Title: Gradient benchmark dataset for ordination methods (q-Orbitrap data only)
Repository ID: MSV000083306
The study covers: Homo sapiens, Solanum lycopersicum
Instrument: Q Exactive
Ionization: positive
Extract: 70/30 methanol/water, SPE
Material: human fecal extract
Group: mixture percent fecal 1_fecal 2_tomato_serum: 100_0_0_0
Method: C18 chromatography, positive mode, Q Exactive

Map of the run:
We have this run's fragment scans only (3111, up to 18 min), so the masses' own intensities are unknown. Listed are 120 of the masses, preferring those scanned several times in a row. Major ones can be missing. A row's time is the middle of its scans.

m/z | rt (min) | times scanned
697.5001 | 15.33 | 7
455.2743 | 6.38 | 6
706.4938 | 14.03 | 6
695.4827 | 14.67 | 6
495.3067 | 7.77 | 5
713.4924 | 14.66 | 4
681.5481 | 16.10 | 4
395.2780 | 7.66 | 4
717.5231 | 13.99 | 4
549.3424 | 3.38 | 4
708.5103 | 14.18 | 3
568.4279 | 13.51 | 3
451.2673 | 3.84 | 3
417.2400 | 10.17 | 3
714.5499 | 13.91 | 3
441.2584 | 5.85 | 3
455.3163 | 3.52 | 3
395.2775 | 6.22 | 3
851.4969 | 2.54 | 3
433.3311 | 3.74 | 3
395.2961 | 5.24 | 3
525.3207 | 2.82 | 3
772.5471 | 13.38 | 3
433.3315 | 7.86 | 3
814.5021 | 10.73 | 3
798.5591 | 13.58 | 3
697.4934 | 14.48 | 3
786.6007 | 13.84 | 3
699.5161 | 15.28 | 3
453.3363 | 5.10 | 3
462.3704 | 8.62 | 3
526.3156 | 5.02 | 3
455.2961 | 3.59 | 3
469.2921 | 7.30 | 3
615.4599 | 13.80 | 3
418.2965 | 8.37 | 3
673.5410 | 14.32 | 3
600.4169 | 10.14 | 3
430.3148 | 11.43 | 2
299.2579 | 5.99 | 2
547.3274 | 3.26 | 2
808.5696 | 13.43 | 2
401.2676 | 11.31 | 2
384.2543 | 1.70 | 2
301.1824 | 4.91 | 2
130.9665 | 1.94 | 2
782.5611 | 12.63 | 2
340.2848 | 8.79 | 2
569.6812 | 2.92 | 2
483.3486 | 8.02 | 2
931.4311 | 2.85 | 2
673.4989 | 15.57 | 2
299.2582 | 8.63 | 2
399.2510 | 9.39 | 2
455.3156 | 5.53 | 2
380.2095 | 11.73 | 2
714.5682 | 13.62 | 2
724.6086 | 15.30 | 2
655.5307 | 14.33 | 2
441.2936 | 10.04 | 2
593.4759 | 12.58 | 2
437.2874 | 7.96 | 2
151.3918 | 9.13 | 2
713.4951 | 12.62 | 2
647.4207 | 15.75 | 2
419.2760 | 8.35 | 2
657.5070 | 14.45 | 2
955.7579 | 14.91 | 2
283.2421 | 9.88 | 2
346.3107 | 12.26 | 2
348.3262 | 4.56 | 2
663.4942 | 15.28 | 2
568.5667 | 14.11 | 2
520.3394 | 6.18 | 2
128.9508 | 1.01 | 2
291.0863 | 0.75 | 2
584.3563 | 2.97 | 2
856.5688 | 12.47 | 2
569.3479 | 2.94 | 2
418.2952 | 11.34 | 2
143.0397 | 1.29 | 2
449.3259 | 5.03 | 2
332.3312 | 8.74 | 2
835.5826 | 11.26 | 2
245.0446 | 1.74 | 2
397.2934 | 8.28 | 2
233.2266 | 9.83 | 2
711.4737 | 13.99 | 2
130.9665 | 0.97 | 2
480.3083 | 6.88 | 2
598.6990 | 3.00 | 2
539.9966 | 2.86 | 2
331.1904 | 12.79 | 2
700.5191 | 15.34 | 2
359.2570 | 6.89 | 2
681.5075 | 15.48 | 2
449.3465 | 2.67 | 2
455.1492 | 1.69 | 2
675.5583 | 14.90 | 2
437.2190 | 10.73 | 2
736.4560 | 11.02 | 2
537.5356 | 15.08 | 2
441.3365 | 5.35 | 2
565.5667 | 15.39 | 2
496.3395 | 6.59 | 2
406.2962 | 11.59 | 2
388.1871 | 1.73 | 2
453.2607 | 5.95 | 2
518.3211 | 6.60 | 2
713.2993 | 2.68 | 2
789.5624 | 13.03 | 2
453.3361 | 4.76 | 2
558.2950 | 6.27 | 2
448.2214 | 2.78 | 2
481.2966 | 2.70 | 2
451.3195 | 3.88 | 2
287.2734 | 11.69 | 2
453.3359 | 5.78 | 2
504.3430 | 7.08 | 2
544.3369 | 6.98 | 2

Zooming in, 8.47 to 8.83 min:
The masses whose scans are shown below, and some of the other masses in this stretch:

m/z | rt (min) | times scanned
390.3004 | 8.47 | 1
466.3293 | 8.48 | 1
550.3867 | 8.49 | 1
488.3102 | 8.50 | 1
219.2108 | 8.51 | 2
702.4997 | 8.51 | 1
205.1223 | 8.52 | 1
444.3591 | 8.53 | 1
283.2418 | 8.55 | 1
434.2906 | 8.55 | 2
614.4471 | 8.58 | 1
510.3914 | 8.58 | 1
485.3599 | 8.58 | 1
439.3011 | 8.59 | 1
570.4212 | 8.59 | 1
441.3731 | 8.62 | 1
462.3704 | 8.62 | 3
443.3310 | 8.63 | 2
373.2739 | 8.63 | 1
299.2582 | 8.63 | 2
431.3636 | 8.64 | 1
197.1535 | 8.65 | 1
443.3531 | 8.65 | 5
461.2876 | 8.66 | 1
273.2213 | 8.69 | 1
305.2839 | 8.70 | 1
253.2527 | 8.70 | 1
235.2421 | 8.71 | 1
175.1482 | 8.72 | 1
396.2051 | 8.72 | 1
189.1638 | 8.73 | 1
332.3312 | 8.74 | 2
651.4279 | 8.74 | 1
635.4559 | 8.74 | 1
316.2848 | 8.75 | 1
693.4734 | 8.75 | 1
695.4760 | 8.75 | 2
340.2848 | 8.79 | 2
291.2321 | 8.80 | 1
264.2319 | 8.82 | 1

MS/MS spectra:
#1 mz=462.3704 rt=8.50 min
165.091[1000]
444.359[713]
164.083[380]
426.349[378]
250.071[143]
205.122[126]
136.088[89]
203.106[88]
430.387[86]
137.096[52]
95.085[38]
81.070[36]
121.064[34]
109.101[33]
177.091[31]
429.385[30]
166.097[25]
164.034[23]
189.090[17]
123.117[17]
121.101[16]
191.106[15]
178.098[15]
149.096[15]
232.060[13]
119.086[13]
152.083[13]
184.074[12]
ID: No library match. Candidate ion formulas, none certain: C25H53NO4P+ 0.60; C27H48N3O3+ 0.37. The first would be C25H52NO4P as [M+H]+. Losses from the precursor: H2O to 444.359, 2 H2O to 426.349. Fragments with one fitting formula: 137.096 C9H13O+.

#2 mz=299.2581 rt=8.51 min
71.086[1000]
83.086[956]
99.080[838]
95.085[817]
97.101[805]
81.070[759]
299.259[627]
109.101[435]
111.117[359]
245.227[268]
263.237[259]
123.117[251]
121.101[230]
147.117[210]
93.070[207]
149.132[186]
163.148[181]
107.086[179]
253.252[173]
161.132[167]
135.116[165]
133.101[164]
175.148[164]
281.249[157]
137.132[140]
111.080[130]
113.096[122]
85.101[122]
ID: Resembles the [M+H]+ spectrum of FA 18:2 (m/z 281.2475); the precursor differs by +H2O. That gives C18H35O3+. Likely change: water added: a hydrated form, or a less dehydrated ion of the same compound. The scaffold is a hypothesis.

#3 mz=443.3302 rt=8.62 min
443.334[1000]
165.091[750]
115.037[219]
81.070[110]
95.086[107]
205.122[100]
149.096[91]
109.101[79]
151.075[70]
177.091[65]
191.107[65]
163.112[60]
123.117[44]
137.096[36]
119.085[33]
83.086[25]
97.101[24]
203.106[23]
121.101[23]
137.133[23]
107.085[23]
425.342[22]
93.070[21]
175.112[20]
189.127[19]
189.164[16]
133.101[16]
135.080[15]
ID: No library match. Formula: undetermined. Fragments with one fitting formula: 151.075 C9H11O2+, 149.096 C10H13O+, 109.101 C8H13+, 95.086 C7H11+, 81.070 C6H9+.

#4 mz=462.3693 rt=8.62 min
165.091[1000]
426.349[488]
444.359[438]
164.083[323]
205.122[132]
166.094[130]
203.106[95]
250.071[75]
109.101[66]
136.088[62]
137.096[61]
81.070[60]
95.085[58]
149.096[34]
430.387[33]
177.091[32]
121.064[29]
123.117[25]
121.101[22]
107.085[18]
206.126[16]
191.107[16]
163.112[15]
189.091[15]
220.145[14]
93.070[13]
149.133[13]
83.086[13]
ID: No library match. Candidate ion formulas, none certain: C27H48N3O3+ 0.88; C25H53NO4P+ 0.11. The first would be C27H47N3O3 as [M+H]+. If C27H48N3O3+: assigned product ions: 426.349 C27H44N3O+, 165.091 C10H13O2+. Losses from the precursor: H2O to 444.359, 2 H2O to 426.349.

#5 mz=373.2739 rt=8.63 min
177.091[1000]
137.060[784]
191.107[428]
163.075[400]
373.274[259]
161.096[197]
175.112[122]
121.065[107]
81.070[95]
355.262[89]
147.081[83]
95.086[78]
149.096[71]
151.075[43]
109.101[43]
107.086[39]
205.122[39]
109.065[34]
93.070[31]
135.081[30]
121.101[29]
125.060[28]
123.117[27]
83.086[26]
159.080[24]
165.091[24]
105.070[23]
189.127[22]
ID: The ion is C24H37O3+. Estimated probability 0.99.

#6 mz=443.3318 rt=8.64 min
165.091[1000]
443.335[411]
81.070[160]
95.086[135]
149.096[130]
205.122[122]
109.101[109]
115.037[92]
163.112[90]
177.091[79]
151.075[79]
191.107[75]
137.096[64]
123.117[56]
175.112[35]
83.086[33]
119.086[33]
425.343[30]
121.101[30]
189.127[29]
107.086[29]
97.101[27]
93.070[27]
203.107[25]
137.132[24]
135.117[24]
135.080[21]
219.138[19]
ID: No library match. Formula: undetermined. Fragments with one fitting formula: 163.112 C11H15O+, 149.096 C10H13O+, 109.101 C8H13+, 95.086 C7H11+, 81.070 C6H9+.

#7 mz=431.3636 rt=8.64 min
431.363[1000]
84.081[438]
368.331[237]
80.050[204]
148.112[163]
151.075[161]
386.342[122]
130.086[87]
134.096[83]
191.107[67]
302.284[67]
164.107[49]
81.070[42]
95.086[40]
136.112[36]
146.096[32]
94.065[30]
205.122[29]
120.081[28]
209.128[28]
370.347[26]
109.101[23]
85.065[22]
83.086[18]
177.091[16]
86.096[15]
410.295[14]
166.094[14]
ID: Peaks explained: 368.331 C26H42N+, 148.112 C10H14N+, 84.081 C5H10N+, 80.050 C5H6N+. Ion formula probably C27H47N2O2+. Estimated probability 0.68.

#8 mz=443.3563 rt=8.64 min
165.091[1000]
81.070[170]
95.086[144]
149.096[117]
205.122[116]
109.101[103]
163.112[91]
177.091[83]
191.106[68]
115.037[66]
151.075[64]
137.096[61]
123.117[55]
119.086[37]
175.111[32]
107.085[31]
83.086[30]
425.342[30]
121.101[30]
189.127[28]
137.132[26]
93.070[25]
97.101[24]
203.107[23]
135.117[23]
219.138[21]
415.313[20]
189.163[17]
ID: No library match. Candidate ion formulas, none certain: C26H51O3S+ 0.19. Fragments with one fitting formula: 165.091 C10H13O2+, 149.096 C10H13O+, 109.101 C8H13+, 95.086 C7H11+, 81.070 C6H9+.

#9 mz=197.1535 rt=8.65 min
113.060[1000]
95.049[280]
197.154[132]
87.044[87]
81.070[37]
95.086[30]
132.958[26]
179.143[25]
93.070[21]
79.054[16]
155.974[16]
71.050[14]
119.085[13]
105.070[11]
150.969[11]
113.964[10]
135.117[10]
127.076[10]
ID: Peaks explained: 113.060 C6H9O2+, 95.049 C6H7O+. The ion is C12H21O2+. Estimated probability 1.00.

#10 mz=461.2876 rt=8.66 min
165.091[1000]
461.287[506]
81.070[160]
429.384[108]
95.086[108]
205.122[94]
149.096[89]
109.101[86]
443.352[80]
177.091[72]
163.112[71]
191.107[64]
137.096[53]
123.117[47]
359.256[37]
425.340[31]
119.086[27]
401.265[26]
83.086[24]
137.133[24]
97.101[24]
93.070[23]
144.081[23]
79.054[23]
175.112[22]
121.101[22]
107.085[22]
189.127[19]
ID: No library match. Candidate ion formulas, none certain: C25H42NaO6+ 0.36. Fragments with one fitting formula: 165.091 C10H13O2+, 149.096 C10H13O+, 109.101 C8H13+, 95.086 C7H11+, 81.070 C6H9+.

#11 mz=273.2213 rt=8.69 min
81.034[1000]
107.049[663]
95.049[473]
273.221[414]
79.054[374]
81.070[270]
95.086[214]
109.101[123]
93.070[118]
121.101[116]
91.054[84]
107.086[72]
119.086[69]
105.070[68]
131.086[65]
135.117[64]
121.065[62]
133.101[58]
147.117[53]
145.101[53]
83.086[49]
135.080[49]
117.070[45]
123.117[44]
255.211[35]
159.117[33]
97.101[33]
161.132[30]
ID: The ion is C19H29O+. Estimated probability 1.00.

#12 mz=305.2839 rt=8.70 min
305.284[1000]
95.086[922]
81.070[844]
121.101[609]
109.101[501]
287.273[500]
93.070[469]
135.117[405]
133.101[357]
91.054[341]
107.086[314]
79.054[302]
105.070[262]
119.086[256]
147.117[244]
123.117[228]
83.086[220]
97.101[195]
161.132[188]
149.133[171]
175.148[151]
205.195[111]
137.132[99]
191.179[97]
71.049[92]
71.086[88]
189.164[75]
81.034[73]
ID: Peaks explained: 95.086 C7H11+, 81.070 C6H9+. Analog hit: FA 18:2 | [M+H-H2O]+ | delta +42.0470 | +C3H6. Ion formula C21H37O+. Likely change: C3H6 more (longer chain).

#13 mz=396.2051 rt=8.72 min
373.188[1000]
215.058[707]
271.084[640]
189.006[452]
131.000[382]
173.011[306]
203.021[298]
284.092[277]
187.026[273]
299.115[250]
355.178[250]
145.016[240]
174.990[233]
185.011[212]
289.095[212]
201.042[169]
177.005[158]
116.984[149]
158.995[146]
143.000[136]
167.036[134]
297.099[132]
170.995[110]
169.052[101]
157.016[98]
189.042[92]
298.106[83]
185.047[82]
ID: Reads as metal adduct ion. Estimated probability 0.60.

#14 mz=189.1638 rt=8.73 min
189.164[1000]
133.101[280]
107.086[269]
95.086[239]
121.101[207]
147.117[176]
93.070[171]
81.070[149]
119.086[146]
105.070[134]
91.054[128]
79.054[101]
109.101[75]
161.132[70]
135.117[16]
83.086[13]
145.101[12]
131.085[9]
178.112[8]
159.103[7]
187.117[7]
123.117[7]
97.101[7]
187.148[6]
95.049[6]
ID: Assigned ions: 107.086 C8H11+, 95.086 C7H11+. The ion is C14H21+. Estimated probability 1.00.

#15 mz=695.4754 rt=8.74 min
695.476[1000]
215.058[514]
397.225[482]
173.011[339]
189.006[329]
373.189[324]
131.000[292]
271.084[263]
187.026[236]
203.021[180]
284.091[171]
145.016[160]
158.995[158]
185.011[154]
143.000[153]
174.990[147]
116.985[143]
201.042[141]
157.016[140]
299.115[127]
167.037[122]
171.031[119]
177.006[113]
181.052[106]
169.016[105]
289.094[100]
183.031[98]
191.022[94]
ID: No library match. Candidate ion formulas, none certain: C38H68N2O7P+ 0.17.

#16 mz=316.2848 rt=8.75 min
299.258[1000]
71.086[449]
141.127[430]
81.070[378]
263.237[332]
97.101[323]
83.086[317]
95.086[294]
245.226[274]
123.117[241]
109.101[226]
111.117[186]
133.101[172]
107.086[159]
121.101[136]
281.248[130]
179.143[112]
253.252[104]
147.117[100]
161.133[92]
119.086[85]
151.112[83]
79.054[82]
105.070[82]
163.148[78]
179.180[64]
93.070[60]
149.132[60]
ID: Assigned ions: 299.258 C18H35O3+, 141.127 C9H17O+, 71.086 C5H11+. Likely formula C18H34O3 ([M+NH4]+, ion C18H38NO3+). Estimated probability 0.96.

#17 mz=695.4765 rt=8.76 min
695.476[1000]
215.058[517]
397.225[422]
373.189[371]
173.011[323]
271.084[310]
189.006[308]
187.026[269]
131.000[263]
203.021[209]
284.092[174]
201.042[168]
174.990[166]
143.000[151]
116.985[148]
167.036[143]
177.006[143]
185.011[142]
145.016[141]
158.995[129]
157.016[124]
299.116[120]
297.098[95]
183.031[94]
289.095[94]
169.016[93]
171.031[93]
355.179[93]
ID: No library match. Candidate ion formulas, none certain: C38H68N2O7P+ 0.11.

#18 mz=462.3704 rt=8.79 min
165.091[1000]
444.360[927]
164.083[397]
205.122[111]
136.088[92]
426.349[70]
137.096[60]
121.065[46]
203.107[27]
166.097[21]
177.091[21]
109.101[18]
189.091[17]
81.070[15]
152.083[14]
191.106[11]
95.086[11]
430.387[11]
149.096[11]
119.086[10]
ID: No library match. Candidate ion formulas, none certain: C25H53NO4P+ 0.81; C26H53ClNO3+ 0.09. The first would be C25H52NO4P as [M+H]+. Losses from the precursor: H2O to 444.360. Fragments with one fitting formula: 165.091 C10H13O2+, 137.096 C9H13O+.

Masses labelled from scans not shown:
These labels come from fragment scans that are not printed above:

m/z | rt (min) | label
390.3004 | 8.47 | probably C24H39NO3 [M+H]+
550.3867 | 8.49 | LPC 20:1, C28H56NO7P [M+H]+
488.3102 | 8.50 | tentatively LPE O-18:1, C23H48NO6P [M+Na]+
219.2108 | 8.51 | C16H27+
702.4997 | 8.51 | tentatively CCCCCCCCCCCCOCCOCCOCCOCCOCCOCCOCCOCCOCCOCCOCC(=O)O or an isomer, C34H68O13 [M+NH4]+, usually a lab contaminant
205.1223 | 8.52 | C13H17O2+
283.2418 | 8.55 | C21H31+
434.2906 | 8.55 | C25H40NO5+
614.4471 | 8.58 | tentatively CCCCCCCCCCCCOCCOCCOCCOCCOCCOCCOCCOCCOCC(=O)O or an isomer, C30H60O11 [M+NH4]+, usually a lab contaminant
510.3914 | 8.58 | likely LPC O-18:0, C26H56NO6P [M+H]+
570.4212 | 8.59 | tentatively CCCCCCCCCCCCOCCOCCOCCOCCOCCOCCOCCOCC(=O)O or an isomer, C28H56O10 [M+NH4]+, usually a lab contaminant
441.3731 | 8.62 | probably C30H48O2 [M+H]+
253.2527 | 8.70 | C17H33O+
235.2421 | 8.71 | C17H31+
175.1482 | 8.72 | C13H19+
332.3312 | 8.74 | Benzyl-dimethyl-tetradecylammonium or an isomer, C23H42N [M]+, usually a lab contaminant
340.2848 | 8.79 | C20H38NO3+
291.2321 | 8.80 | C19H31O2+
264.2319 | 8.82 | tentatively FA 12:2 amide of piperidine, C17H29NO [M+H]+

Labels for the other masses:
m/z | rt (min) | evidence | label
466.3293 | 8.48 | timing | probably [M+H]+ of the molecule that gives 488.3102 (tentatively LPE O-18:1)
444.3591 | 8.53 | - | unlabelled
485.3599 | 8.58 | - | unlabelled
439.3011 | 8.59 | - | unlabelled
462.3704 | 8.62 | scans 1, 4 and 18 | unlabelled
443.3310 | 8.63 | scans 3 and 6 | unlabelled
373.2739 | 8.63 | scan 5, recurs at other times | C24H37O3+ (perhaps background, or a peak's tail)
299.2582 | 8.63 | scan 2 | C18H35O3+
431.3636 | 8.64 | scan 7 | tentatively C27H47N2O2+
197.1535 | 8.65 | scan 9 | C12H21O2+
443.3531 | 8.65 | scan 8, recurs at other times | unlabelled (perhaps background, or a peak's tail)
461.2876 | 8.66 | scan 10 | unlabelled
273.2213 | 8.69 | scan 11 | C19H29O+
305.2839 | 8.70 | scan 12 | C21H37O+
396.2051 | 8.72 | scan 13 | probably a metal adduct ion
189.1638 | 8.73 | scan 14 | C14H21+
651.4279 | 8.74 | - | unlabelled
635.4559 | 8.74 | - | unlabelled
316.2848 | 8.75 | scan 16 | probably C18H34O3 [M+NH4]+
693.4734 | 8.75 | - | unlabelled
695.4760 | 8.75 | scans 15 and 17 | unlabelled

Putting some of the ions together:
- At 8.50 min, 2 masses probably come from one molecule, tentatively LPE O-18:1 (C23H48NO6P): 488.3102 [M+Na]+ and 466.3293 [M+H]+.